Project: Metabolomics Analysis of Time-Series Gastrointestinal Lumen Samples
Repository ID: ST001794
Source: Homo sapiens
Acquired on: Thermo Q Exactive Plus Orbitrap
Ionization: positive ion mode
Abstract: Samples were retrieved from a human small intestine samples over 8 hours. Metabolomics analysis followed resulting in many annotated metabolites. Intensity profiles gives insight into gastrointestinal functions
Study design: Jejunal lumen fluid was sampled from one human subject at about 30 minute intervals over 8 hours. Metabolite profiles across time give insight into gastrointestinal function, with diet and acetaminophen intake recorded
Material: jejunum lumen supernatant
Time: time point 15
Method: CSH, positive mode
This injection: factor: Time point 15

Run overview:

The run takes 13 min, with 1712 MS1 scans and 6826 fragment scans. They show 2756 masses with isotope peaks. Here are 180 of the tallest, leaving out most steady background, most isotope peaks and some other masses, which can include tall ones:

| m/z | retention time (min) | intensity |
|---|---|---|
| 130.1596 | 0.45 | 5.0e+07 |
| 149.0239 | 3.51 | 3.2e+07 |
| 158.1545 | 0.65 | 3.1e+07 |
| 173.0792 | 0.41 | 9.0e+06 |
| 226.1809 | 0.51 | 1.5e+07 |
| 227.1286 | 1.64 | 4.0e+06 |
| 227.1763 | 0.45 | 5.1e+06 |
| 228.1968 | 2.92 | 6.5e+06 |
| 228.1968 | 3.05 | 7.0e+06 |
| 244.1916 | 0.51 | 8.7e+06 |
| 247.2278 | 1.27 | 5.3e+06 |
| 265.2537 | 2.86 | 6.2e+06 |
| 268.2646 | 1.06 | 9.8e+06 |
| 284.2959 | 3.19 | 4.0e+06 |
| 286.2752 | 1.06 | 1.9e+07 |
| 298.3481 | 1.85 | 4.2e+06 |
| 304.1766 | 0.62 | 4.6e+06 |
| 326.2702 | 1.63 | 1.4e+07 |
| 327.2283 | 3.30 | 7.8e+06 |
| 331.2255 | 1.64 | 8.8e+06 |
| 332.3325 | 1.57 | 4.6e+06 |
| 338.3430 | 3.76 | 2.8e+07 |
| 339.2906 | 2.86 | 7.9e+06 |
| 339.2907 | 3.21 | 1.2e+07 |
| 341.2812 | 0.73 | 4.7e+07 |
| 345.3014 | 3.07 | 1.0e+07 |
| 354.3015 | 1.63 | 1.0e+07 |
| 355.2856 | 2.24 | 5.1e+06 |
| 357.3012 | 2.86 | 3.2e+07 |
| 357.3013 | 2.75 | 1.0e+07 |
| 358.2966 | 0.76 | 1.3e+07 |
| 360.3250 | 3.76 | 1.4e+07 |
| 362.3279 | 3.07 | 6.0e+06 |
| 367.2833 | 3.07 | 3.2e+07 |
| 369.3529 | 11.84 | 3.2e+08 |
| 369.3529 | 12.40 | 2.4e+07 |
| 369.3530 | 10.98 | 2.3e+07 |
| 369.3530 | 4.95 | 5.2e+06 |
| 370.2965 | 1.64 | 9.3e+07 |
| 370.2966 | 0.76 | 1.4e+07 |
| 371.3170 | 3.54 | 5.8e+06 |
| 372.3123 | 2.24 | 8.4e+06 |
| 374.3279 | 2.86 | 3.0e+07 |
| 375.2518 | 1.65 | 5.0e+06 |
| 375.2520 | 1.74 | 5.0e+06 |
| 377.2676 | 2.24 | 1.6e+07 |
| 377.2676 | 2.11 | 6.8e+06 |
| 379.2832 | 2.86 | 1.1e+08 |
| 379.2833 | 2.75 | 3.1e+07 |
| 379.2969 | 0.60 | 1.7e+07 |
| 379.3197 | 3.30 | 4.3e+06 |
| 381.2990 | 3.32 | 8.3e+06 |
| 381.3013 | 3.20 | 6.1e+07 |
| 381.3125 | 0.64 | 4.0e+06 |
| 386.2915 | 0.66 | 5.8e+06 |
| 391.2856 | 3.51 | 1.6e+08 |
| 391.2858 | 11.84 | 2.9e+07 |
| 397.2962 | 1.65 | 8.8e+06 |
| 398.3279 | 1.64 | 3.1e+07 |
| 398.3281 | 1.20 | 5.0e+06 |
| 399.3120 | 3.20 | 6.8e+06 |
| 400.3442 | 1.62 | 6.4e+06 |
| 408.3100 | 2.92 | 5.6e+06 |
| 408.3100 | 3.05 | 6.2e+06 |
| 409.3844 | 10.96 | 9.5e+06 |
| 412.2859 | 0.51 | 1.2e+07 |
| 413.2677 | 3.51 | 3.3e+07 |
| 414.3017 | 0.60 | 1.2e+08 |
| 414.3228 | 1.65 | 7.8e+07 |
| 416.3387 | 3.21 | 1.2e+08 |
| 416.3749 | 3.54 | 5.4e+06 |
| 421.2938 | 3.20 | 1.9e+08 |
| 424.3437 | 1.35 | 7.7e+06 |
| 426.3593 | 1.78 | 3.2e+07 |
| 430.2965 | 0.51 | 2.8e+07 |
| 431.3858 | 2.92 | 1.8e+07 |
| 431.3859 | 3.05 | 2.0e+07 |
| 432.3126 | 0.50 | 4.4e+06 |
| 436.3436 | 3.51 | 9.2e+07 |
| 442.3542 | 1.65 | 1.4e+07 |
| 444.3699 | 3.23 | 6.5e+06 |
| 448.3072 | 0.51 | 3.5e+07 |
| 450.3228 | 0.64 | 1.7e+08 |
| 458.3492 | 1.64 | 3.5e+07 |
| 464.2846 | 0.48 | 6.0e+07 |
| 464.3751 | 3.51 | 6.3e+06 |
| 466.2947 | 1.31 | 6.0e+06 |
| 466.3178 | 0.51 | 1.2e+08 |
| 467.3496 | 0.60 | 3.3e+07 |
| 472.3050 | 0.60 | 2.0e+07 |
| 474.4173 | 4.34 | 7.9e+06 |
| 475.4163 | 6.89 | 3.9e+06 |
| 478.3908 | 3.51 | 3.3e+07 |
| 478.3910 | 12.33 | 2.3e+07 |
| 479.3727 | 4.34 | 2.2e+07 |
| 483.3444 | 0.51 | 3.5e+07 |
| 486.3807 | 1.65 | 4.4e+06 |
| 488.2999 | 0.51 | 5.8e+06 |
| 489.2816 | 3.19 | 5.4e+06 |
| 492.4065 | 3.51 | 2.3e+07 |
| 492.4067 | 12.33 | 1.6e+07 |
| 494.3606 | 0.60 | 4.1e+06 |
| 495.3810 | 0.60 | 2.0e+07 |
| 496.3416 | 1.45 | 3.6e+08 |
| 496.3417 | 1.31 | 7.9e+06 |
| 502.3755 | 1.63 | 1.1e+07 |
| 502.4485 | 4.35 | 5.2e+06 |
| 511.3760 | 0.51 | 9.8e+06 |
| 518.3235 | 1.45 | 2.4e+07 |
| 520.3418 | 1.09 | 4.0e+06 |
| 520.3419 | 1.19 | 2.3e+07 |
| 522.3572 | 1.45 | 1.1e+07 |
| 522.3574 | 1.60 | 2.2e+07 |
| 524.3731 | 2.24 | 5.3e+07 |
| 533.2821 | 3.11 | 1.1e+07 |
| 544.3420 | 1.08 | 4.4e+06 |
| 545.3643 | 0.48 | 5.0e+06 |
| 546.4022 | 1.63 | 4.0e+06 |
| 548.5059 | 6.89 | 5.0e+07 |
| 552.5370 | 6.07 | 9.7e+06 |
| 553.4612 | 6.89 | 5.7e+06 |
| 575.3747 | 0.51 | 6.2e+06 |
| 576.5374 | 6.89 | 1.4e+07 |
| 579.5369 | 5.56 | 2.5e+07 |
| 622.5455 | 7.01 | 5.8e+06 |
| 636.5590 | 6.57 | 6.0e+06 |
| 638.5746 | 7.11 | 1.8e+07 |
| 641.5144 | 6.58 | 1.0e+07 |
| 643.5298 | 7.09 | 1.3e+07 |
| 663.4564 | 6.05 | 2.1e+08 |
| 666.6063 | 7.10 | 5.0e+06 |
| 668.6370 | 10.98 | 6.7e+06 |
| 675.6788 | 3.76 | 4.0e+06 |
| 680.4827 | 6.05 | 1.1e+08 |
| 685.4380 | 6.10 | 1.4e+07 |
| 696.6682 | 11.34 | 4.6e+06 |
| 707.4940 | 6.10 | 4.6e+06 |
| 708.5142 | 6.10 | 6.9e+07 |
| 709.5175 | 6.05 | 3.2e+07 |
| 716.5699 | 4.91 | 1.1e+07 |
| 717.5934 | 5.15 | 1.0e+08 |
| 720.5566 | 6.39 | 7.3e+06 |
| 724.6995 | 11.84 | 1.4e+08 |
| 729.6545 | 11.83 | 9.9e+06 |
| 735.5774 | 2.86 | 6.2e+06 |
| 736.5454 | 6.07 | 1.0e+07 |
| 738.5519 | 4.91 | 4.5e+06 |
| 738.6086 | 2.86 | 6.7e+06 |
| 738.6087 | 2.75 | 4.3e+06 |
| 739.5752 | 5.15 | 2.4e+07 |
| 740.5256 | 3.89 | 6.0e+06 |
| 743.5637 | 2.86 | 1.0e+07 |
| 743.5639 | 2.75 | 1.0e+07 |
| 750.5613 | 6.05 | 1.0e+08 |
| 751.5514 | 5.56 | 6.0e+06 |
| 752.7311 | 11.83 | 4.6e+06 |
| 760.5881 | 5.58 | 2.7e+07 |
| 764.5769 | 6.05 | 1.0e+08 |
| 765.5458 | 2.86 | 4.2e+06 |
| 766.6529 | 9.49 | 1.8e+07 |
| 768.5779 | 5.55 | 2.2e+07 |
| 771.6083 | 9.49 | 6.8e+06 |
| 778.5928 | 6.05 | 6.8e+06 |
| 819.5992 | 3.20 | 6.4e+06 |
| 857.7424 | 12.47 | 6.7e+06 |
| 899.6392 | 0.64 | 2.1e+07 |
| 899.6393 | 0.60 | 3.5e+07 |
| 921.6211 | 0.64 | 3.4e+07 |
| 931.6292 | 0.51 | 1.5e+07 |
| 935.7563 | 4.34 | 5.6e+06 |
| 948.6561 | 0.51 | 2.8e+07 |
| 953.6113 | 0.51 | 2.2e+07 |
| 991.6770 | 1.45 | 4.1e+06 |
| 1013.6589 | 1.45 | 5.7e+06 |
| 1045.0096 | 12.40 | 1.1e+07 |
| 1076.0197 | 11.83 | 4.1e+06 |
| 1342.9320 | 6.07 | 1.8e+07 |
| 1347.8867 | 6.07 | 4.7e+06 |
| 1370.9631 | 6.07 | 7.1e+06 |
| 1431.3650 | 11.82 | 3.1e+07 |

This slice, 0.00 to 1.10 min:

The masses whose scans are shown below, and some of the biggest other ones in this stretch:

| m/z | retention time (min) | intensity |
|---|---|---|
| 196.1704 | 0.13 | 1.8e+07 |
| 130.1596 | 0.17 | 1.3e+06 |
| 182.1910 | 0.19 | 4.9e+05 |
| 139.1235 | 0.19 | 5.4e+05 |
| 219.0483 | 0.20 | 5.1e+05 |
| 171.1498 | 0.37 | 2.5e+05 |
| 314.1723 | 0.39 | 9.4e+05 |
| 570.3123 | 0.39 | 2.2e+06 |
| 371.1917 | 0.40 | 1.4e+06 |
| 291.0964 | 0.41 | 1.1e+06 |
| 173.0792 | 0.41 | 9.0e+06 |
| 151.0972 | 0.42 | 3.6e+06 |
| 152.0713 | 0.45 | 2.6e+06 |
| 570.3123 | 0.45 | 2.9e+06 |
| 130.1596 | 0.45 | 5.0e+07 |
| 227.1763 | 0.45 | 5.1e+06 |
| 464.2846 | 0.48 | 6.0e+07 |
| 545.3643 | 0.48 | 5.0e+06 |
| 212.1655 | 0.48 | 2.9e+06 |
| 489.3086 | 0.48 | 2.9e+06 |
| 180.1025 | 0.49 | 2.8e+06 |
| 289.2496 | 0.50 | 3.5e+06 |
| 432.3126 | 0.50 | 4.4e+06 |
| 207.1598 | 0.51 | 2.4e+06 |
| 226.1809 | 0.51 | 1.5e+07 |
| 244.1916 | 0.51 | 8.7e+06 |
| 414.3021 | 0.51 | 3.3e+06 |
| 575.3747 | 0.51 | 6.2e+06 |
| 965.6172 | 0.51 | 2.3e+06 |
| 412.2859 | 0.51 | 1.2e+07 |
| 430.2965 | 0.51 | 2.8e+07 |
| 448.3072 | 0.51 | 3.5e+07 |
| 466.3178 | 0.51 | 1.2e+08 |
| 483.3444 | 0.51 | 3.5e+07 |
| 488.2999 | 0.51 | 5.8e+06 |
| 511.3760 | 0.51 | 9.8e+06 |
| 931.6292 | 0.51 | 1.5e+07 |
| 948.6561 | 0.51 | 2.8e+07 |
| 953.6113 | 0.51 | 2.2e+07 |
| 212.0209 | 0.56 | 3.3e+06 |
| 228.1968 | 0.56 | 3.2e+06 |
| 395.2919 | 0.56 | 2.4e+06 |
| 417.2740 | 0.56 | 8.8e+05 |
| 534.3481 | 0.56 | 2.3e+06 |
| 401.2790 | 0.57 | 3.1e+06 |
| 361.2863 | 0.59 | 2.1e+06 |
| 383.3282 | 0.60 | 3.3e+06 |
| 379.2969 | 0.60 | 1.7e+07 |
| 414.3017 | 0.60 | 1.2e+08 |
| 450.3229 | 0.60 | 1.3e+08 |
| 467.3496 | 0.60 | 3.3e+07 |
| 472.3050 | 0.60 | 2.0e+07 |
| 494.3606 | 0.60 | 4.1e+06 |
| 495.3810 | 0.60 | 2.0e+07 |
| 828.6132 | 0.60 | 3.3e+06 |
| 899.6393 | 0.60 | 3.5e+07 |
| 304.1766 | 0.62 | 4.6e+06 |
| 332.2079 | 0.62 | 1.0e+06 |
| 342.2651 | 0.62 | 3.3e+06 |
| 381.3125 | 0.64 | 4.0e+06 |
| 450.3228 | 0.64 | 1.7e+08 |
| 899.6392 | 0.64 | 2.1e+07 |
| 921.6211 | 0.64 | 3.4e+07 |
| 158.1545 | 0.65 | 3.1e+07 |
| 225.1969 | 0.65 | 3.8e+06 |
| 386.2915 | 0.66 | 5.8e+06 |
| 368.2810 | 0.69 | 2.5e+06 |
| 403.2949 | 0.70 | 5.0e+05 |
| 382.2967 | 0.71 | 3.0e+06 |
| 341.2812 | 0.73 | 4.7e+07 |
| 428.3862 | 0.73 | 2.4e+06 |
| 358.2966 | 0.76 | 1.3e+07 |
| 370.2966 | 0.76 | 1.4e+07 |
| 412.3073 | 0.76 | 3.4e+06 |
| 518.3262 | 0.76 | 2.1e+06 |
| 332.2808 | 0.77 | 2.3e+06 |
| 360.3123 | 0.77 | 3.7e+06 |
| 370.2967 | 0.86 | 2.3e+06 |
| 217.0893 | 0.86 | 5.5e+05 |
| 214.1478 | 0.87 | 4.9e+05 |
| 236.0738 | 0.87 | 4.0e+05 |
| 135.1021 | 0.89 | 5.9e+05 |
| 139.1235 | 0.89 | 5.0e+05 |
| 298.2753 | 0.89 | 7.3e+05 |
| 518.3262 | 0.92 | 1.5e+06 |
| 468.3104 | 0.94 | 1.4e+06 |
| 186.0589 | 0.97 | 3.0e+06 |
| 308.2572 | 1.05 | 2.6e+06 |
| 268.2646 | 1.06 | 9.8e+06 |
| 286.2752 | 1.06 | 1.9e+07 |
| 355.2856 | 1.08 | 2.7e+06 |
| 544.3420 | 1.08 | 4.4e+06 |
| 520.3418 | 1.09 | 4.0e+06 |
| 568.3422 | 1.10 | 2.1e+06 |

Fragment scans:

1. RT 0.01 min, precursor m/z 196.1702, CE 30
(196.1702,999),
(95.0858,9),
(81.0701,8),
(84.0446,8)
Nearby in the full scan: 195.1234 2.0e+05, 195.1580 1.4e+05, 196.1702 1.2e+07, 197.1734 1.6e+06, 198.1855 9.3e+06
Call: Composition C12H22NO+; not identified further.
Peaks: 81.0701 = C6H9+; 84.0446 = C4H6NO+; 95.0858 = C7H11+; 196.1702 = precursor

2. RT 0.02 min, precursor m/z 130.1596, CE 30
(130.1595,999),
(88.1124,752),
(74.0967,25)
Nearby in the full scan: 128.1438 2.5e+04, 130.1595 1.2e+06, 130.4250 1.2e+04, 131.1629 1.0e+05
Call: Composition C8H20N+; not identified further. Class: Organonitrogen compounds.
Peaks: 88.1124 = C5H14N+ (C3H6 lost); 130.1595 = precursor

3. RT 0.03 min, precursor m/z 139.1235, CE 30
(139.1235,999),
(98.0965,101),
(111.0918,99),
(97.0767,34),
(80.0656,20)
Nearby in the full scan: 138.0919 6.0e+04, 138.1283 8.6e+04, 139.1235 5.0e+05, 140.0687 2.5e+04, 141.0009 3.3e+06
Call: Composition C8H15N2+; not identified further.
Peaks: 97.0767 = C5H9N2+ (C3H6 lost); 98.0965 = C6H12N+ (C2H3N lost); 111.0918 = C6H11N2+ (C2H4 lost); 139.1235 = precursor

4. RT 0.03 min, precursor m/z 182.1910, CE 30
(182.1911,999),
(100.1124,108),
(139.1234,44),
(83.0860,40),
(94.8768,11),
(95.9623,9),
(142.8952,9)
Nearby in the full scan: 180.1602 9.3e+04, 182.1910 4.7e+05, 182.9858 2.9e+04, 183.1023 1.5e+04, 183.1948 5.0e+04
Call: Composition C12H24N+; not identified further.
Peaks: 83.0860 = C6H11+ (C6H13N lost); 100.1124 = C6H14N+ (C6H10 lost); 182.1911 = precursor

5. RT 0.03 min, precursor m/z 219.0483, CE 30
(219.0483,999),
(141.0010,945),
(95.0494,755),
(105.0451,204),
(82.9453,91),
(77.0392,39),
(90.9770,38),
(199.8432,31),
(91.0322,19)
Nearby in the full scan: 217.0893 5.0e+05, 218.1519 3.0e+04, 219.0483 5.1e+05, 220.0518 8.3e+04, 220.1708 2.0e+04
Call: Composition C12H11O2S+; not identified further. Class: Benzene and substituted derivatives.
Peaks: 77.0392 = C6H5+; 95.0494 = C6H7O+; 141.0010 = C6H5O2S+ (C6H6 lost); 219.0483 = precursor

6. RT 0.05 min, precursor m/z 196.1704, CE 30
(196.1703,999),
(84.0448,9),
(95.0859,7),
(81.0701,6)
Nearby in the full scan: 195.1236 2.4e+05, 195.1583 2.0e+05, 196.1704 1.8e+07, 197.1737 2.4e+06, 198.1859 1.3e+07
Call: Composition C12H22NO+; not identified further.
Peaks: 81.0701 = C6H9+; 84.0448 = C4H6NO+; 95.0859 = C7H11+; 196.1703 = precursor

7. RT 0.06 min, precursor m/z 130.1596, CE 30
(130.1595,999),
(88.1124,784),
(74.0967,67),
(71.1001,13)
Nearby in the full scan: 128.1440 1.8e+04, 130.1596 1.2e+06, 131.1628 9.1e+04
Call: Composition C8H20N+; not identified further. Class: Organonitrogen compounds.
Peaks: 74.0967 = C4H12N+ (C4H8 lost); 88.1124 = C5H14N+ (C3H6 lost); 130.1595 = precursor

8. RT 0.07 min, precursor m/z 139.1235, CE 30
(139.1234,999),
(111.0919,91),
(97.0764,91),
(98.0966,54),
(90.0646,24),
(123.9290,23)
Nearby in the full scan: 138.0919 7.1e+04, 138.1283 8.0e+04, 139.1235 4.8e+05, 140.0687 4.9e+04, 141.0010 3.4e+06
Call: Composition C8H15N2+; not identified further.
Peaks: 97.0764 = C5H9N2+ (C3H6 lost); 98.0966 = C6H12N+ (C2H3N lost); 111.0919 = C6H11N2+ (C2H4 lost); 139.1234 = precursor

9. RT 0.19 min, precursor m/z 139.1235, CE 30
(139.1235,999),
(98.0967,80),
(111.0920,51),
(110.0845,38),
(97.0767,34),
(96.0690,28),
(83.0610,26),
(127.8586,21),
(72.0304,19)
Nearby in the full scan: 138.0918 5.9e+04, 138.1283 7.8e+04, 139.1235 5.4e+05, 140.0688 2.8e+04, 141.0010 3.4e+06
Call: Composition C8H15N2+; not identified further.
Peaks: 83.0610 = C4H7N2+ (C4H8 lost); 97.0767 = C5H9N2+ (C3H6 lost); 98.0967 = C6H12N+ (C2H3N lost); 111.0920 = C6H11N2+ (C2H4 lost); 139.1235 = precursor

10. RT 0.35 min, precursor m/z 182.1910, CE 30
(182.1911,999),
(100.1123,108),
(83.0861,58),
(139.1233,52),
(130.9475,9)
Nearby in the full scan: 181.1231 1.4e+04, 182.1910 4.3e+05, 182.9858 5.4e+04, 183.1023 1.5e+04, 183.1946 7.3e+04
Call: Composition C12H24N+; not identified further.
Peaks: 83.0861 = C6H11+ (C6H13N lost); 100.1123 = C6H14N+ (C6H10 lost); 182.1911 = precursor

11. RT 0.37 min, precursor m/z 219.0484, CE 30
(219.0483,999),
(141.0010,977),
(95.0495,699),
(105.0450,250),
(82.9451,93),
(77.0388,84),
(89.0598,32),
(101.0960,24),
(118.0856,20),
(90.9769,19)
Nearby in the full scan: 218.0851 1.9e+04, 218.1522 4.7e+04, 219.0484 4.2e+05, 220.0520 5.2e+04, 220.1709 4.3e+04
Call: Composition C12H11O2S+; not identified further. Class: Benzene and substituted derivatives.
Peaks: 77.0388 = C6H5+; 95.0495 = C6H7O+; 141.0010 = C6H5O2S+ (C6H6 lost); 219.0483 = precursor

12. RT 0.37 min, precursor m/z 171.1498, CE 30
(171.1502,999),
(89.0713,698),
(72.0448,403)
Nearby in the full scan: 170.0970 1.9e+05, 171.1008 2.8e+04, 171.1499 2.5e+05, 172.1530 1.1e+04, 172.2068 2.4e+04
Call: C9H19N2O+; most likely C9H18N2O as [M+H]+. No structure assigned.
Peaks: 72.0448 = C3H6NO+ (C6H13N lost); 89.0713 = C3H9N2O+ (C6H10 lost); 171.1502 = precursor
Ranked candidates for C9H18N2O [M+H]+: 3-Cyclohexyl-1,1-dimethylurea, CN(C)C(=O)NC1CCCCC1: 23%; none of these: 77%

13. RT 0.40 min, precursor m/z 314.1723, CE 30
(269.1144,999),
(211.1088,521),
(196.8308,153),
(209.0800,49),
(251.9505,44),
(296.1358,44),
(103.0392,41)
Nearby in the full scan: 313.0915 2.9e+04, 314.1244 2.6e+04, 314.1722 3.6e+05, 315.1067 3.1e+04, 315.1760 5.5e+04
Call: Best formula C14H23N3O5 as [M+H]+; not identified further.
Peaks: 103.0392 = C4H7O3+; 211.1088 = C10H15N2O3+; 269.1144 = C12H17N2O5+ (C2H7N lost)

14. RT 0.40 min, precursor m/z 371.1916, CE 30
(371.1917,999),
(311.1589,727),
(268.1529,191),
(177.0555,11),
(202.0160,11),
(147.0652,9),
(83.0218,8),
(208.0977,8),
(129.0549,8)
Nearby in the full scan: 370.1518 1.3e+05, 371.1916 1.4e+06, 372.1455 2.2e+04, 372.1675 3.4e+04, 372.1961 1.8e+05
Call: Composition C14H28N4NaO6+; not identified further.
Peaks: 268.1529 = C12H23NNaO4+; 311.1589 = C13H24N2NaO5+ (CH4N2O lost); 371.1917 = precursor

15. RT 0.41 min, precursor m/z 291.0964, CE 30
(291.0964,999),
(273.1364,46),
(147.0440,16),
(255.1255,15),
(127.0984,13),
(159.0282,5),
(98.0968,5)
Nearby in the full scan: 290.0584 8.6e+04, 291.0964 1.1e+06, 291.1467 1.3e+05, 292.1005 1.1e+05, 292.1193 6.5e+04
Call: By mass alone: 127.0984 C5H11N4+, 98.0968 C6H12N+.

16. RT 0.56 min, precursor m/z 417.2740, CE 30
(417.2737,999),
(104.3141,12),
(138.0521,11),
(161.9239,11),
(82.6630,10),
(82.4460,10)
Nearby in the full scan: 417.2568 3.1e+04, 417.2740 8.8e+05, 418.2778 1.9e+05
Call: Composition C22H38N2NaO4+; not identified further. Another ion of the same compound would help confirm this.

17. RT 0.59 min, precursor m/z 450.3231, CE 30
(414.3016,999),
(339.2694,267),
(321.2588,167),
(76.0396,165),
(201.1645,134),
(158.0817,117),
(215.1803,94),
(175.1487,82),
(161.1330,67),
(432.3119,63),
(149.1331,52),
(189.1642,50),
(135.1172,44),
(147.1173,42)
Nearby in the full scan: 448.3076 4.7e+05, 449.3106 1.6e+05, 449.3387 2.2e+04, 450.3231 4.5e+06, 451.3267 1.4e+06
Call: Level 2: Glycoursodeoxycholic acid | C26H43NO5 | [M+H]+ | CC(CCC(=O)NCC(=O)O)C1CCC2C3C(O)CC4CC(O)CCC4(C)C3CCC12C Alternative with the same formula: glycodeoxycholic acid (CC(CCC(=O)NCC(=O)O)C1CCC2C3CCC4CC(O)CCC4(C)C3CC(O)C12C). (Steroids and steroid derivatives).
Peaks: 76.0396 = C2H6NO2+; 135.1172 = C10H15+; 147.1173 = C11H15+; 149.1331 = C11H17+; 158.0817 = C7H12NO3+; 161.1330 = C12H17+; 175.1487 = C13H19+; 189.1642 = C14H21+; 201.1645 = C15H21+; 215.1803 = C16H23+; 321.2588 = C24H33+; 339.2694 = C24H35O+; 414.3016 = C26H40NO3+ (2 H2O lost); 432.3119 = C26H42NO4+ (H2O lost)

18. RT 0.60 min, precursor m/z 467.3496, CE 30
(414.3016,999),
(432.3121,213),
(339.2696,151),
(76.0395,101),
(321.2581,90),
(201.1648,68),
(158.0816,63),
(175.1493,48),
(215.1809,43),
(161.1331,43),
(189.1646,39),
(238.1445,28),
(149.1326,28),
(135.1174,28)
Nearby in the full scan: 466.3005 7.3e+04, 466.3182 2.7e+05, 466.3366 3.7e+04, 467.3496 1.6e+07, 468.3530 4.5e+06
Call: Comes out with scan 17, and the two masses fit one molecule, C26H43NO5, as [M+H]+ there and [M+NH4]+ here. [M+NH4]+ of C26H43NO5. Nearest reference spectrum Glycoursodeoxycholic acid, C1C(O)CCC2(C)C1CC(O)C1C2CCC2(C)C(C(C)CCC(=O)NCC(=O)O)CCC12; the fit is partial, so an isomer is as likely. Class: Steroids and steroid derivatives.
Peaks: 76.0395 = C2H6NO2+; 149.1326 = C11H17+; 158.0816 = C7H12NO3+; 161.1331 = C12H17+; 175.1493 = C13H19+; 189.1646 = C14H21+; 201.1648 = C15H21+; 215.1809 = C16H23+; 321.2581 = C24H33+; 339.2696 = C24H35O+; 414.3016 = C26H40NO3+ (2 H2O + NH3 lost); 432.3121 = C26H42NO4+ (H2O + NH3 lost)

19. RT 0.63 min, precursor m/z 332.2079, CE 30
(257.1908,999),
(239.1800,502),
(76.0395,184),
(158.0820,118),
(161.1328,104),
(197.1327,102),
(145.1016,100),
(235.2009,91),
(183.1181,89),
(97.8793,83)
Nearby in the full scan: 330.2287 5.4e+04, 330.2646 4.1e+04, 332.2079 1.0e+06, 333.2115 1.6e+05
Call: By mass alone: 158.0820 C7H12NO3+, 76.0395 C2H6NO2+.

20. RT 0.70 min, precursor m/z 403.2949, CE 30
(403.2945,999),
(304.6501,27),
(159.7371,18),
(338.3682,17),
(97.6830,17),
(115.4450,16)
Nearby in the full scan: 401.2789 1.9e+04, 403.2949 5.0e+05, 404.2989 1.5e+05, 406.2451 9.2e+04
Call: Composition C22H40N2NaO3+; not identified further. Another ion of the same compound would help confirm this.

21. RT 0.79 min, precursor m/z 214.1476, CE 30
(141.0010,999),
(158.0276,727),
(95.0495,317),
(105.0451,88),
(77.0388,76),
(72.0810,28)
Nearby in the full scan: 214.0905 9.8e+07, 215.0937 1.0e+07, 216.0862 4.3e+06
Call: No confident match or formula. The spectrum may be mixed.

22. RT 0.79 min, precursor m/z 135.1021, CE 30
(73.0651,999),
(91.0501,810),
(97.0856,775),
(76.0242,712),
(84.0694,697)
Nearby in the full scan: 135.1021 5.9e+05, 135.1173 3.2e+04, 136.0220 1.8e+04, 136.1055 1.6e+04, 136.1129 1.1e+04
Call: C6H15O3+; most likely C6H14O3 as [M+H]+. No structure assigned. Much of the strong signal is not assigned to this ion.

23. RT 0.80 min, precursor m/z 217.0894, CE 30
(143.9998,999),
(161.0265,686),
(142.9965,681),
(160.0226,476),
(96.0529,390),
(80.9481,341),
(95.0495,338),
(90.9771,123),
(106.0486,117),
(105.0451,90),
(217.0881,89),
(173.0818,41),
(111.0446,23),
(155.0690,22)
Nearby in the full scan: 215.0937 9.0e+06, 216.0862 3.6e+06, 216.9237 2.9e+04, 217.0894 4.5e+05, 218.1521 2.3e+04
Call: Precursor loses C4H8 to 161.0265. By mass alone: 95.0495 C6H7O+.

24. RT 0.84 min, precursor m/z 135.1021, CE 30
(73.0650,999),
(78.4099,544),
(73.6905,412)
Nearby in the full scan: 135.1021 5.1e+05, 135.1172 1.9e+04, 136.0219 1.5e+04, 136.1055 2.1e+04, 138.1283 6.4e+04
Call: Likely 2-(2-Ethoxyethoxy)ethanol, CCOCCOCCO (C6H14O3, [M+H]+). Class: Organooxygen compounds. This scan alone may not settle the call.
Peaks: 73.0650 = C4H9O+ (*CCOCC)
Ranked candidates for C6H14O3 [M+H]+: 2-(2-Ethoxyethoxy)ethanol, CCOCCOCCO: 76%; none of these: 24%

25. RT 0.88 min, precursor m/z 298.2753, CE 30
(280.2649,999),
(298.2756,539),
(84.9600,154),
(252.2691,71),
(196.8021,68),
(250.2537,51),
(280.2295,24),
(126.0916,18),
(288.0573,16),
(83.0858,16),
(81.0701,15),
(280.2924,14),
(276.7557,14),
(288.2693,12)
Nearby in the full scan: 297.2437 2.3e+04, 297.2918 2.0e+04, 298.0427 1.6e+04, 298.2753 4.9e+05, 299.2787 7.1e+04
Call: Tentatively the lipid SPB 18:2;O2 (C18H35NO2, [M+H]+).
Peaks: 250.2537 = C17H32N+ (CH4O2 lost); 252.2691 = C17H34N+ (CH2O2 lost); 280.2649 = C18H34NO+ (H2O lost); 298.2756 = precursor

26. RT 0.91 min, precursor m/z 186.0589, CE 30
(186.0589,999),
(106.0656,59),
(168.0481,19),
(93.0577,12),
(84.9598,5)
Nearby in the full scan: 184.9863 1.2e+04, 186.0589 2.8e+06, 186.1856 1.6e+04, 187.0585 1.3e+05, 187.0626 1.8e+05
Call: Best ion formula, uncertain: C8H12NO2S+. This spectrum alone may not be enough to confirm it.
Peaks: 93.0577 = C6H7N+•; 106.0656 = C7H8N+ (CH4O2S lost); 168.0481 = C8H10NOS+ (H2O lost); 186.0589 = precursor

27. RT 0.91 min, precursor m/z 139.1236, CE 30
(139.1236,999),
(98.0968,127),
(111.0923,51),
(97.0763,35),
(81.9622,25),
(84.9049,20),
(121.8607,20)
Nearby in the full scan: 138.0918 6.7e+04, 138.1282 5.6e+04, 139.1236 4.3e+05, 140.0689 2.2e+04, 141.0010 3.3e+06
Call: Composition C8H15N2+; not identified further.
Peaks: 97.0763 = C5H9N2+ (C3H6 lost); 98.0968 = C6H12N+ (C2H3N lost); 111.0923 = C6H11N2+ (C2H4 lost); 139.1236 = precursor

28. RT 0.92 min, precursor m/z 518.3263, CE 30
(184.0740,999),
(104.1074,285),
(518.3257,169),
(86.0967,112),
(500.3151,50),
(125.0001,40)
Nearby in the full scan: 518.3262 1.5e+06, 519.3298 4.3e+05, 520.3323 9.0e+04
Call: [M+H]+ of LPC 18:3, C26H48NO7P (rule-based lipid annotation). Double-bond position and branching are not determined.
Peaks: 86.0967 = C5H12N+; 104.1074 = C5H14NO+; 125.0001 = C2H6O4P+; 184.0740 = C5H15NO4P+; 500.3151 = C26H47NO6P+ (H2O lost); 518.3257 = precursor

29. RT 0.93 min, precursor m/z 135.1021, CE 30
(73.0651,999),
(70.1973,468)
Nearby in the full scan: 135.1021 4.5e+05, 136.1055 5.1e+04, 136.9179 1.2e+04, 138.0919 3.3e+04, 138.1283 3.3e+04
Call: Likely 2-(2-Ethoxyethoxy)ethanol, CCOCCOCCO (C6H14O3, [M+H]+). Class: Organooxygen compounds. This scan alone may not settle the call.
Peaks: 73.0651 = C4H9O+ (*CCOCC)
Ranked candidates for C6H14O3 [M+H]+: 2-(2-Ethoxyethoxy)ethanol, CCOCCOCCO: 76%; none of these: 24%

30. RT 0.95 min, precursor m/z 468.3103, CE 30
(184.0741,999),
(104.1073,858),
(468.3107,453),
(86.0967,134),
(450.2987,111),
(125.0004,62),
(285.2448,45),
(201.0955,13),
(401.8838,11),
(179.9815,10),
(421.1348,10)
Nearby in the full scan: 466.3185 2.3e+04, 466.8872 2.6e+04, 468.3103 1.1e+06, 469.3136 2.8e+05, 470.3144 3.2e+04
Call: Lipid: LPC 14:0 (C22H46NO7P, [M+H]+).
Peaks: 86.0967 = C5H12N+; 104.1073 = C5H14NO+; 125.0004 = C2H6O4P+; 184.0741 = C5H15NO4P+; 450.2987 = C22H45NO6P+ (H2O lost); 468.3107 = precursor

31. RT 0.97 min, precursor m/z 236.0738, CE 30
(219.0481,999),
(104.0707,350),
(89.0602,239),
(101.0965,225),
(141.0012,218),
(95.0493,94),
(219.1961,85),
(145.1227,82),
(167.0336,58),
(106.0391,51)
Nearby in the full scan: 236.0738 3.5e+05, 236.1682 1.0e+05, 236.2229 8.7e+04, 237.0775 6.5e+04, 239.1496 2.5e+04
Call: Precursor loses NH3 to 219.0481. By mass alone: 104.0707 C4H10NO2+, 95.0493 C6H7O+.

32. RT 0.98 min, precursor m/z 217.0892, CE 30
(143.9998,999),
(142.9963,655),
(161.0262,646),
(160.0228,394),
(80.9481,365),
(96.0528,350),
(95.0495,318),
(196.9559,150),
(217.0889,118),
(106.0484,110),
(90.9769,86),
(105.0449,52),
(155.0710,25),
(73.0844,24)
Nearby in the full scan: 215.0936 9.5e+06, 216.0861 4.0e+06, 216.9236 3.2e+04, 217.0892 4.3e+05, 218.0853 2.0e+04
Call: Precursor loses C4H8 to 161.0262. By mass alone: 95.0495 C6H7O+.

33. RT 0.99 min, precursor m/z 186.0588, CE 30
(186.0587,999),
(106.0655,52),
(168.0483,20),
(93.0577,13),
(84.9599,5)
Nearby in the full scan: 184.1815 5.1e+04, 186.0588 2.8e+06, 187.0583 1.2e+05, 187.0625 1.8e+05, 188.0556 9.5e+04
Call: Best ion formula, uncertain: C8H12NO2S+. This spectrum alone may not be enough to confirm it.
Peaks: 93.0577 = C6H7N+•; 106.0655 = C7H8N+ (CH4O2S lost); 168.0483 = C8H10NOS+ (H2O lost); 186.0587 = precursor

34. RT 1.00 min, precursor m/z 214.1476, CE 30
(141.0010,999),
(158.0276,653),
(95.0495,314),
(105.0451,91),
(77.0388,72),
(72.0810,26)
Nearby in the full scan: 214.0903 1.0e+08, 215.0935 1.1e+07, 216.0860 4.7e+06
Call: Unassigned. The spectrum may be mixed.

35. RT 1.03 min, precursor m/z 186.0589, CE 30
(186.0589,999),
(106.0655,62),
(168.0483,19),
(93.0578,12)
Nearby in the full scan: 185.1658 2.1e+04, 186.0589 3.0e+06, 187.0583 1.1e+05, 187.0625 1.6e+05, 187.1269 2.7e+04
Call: Best ion formula, uncertain: C8H12NO2S+. This spectrum alone may not be enough to confirm it.
Peaks: 93.0578 = C6H7N+•; 106.0655 = C7H8N+ (CH4O2S lost); 168.0483 = C8H10NOS+ (H2O lost); 186.0589 = precursor

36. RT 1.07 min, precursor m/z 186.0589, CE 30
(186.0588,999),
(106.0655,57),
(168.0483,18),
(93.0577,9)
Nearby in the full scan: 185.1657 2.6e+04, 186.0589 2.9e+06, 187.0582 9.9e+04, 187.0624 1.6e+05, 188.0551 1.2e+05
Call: Best ion formula, uncertain: C8H12NO2S+. This spectrum alone may not be enough to confirm it.
Peaks: 93.0577 = C6H7N+•; 106.0655 = C7H8N+ (CH4O2S lost); 168.0483 = C8H10NOS+ (H2O lost); 186.0588 = precursor

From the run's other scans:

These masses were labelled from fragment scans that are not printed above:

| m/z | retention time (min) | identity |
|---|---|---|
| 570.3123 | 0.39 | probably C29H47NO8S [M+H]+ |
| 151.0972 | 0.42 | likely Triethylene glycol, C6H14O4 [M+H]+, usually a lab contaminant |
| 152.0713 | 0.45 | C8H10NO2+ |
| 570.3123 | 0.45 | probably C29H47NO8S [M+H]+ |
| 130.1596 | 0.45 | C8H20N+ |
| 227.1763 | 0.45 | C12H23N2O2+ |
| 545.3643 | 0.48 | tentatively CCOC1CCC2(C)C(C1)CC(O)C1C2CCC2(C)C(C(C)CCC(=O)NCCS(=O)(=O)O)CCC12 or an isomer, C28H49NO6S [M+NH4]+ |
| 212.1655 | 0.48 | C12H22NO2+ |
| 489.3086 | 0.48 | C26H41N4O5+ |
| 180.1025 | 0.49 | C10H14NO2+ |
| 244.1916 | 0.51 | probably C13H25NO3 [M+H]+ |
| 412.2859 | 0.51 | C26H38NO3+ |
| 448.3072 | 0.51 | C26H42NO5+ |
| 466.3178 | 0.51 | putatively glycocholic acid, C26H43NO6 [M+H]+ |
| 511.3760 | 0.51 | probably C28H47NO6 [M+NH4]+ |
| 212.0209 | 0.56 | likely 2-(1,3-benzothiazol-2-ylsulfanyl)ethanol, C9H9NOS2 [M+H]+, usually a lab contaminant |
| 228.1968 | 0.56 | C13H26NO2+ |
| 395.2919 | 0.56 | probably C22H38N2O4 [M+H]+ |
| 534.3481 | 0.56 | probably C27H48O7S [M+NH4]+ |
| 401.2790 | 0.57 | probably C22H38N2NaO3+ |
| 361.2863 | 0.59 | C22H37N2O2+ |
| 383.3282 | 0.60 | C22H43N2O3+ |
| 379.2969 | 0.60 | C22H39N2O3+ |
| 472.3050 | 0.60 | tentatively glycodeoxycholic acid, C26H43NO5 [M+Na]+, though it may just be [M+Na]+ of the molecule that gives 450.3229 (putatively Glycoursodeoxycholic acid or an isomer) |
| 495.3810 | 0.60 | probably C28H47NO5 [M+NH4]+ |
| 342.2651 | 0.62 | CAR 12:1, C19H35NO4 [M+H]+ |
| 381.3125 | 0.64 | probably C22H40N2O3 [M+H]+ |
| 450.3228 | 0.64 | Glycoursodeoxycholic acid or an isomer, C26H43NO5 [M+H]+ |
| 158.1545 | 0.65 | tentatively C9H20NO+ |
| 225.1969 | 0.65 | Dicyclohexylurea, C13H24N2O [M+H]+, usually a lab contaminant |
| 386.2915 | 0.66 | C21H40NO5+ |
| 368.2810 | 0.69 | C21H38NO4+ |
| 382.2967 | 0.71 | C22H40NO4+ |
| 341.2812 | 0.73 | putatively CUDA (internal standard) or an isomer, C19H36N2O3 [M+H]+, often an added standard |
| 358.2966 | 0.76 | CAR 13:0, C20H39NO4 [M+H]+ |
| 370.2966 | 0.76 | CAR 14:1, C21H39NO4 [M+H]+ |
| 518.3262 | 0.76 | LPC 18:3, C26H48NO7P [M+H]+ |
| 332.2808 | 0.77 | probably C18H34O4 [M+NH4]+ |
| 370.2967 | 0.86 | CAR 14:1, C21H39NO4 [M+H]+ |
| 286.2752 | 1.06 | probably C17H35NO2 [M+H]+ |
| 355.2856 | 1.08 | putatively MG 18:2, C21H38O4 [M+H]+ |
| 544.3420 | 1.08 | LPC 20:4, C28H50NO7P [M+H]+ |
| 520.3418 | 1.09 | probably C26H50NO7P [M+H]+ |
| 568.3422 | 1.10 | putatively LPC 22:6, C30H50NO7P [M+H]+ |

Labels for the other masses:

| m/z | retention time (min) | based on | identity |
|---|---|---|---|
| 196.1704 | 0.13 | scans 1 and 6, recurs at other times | C12H22NO+ (perhaps background, or a peak's tail) |
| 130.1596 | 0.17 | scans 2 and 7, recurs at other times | C8H20N+ (perhaps background, or a peak's tail) |
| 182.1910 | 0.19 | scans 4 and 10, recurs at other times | C12H24N+ (perhaps background, or a peak's tail) |
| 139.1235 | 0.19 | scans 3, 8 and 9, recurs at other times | C8H15N2+ (perhaps background, or a peak's tail) |
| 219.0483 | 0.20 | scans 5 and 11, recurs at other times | C12H11O2S+ (perhaps background, or a peak's tail) |
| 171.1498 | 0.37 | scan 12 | probably C9H18N2O [M+H]+ |
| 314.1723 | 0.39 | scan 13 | probably C14H23N3O5 [M+H]+ |
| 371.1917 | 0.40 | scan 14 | C14H28N4NaO6+ |
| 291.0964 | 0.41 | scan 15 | unknown |
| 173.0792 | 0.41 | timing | probably [M+Na]+ of the molecule that gives 151.0972 (likely Triethylene glycol), usually a lab contaminant |
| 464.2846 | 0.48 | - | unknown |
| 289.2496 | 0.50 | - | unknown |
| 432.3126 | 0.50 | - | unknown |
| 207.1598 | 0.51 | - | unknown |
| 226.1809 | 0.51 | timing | probably [M+H-H2O]+ of the molecule that gives 244.1916 (C13H25NO3) |
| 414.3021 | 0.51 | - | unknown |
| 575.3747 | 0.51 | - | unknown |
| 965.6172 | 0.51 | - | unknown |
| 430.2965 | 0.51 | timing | probably [M+H-2H2O]+ of the molecule that gives 466.3178 (putatively glycocholic acid) |
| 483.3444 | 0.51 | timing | probably [M+NH4]+ of the molecule that gives 466.3178 (putatively glycocholic acid) |
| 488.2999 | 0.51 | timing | probably [M+Na]+ of the molecule that gives 466.3178 (putatively glycocholic acid) |
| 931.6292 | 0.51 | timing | probably [2M+H]+ of the molecule that gives 466.3178 (putatively glycocholic acid) |
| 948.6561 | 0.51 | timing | probably [2M+NH4]+ of the molecule that gives 466.3178 (putatively glycocholic acid) |
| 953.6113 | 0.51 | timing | probably [2M+Na]+ of the molecule that gives 466.3178 (putatively glycocholic acid) |
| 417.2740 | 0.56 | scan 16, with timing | probably [M+Na]+ of the molecule that gives 395.2919 (C22H38N2O4) |
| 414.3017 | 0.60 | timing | probably [M+H-2H2O]+ of the molecule that gives 450.3229 (putatively Glycoursodeoxycholic acid or an isomer) |
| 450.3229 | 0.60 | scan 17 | putatively Glycoursodeoxycholic acid or an isomer, C26H43NO5 [M+H]+ |
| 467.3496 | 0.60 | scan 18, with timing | probably [M+NH4]+ of the molecule that gives 450.3229 (putatively Glycoursodeoxycholic acid or an isomer) |
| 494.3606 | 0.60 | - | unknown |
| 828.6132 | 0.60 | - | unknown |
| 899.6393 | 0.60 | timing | probably [2M+H]+ of the molecule that gives 450.3229 (putatively Glycoursodeoxycholic acid or an isomer) |
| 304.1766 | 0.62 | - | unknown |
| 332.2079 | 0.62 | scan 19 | unknown |
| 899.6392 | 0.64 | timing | probably [2M+H]+ of the molecule that gives 450.3228 (Glycoursodeoxycholic acid or an isomer) |
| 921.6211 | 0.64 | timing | probably [2M+Na]+ of the molecule that gives 450.3228 (Glycoursodeoxycholic acid or an isomer) |
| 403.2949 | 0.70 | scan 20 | probably C22H40N2NaO3+ |
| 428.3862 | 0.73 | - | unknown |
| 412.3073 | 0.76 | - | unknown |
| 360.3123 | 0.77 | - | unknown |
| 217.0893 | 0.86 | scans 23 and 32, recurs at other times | unknown (perhaps background, or a peak's tail) |
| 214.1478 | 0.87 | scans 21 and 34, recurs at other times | unknown (perhaps background, or a peak's tail) |
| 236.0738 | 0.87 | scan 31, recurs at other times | unknown (perhaps background, or a peak's tail) |
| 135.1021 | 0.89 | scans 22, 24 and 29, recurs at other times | likely 2-(2-Ethoxyethoxy)ethanol, C6H14O3 [M+H]+, usually a lab contaminant (perhaps background, or a peak's tail) |
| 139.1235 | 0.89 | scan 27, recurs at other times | C8H15N2+ (perhaps background, or a peak's tail) |
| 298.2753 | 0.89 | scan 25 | tentatively SPB 18:2;O2, C18H35NO2 [M+H]+ |
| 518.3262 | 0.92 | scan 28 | LPC 18:3, C26H48NO7P [M+H]+ |
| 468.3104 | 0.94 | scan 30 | LPC 14:0, C22H46NO7P [M+H]+ |
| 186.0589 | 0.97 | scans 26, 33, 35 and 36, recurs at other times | tentatively C8H12NO2S+ (perhaps background, or a peak's tail) |
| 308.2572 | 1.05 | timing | probably [M+Na]+ of the molecule that gives 286.2752 (C17H35NO2) |
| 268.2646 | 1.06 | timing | probably [M+H-H2O]+ of the molecule that gives 286.2752 (C17H35NO2) |

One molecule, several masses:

- At 0.42 min, 2 masses probably come from one molecule, likely Triethylene glycol (C6H14O4), usually a lab contaminant: 151.0972 [M+H]+ and 173.0792 [M+Na]+.
- At 0.51 min, 2 masses probably come from one molecule, C13H25NO3: 244.1916 [M+H]+ and 226.1809 [M+H-H2O]+.
- At 0.51 min, 7 masses probably come from one molecule, putatively glycocholic acid (C26H43NO6): 466.3178 [M+H]+, 488.2999 [M+Na]+, 483.3444 [M+NH4]+, 430.2965 [M+H-2H2O]+, 931.6292 [2M+H]+, 953.6113 [2M+Na]+ and 948.6561 [2M+NH4]+.
- At 0.56 min, 2 masses probably come from one molecule, C22H38N2O4: 395.2919 [M+H]+ and 417.2740 [M+Na]+.
- At 0.60 min, 4 masses probably come from one molecule, putatively Glycoursodeoxycholic acid or an isomer (C26H43NO5): 450.3229 [M+H]+, 467.3496 [M+NH4]+, 414.3017 [M+H-2H2O]+ and 899.6393 [2M+H]+.
- At 0.64 min, 3 masses probably come from one molecule, Glycoursodeoxycholic acid or an isomer (C26H43NO5): 450.3228 [M+H]+, 899.6392 [2M+H]+ and 921.6211 [2M+Na]+.
- At 1.06 min, 3 masses probably come from one molecule, C17H35NO2: 286.2752 [M+H]+, 308.2572 [M+Na]+ and 268.2646 [M+H-H2O]+.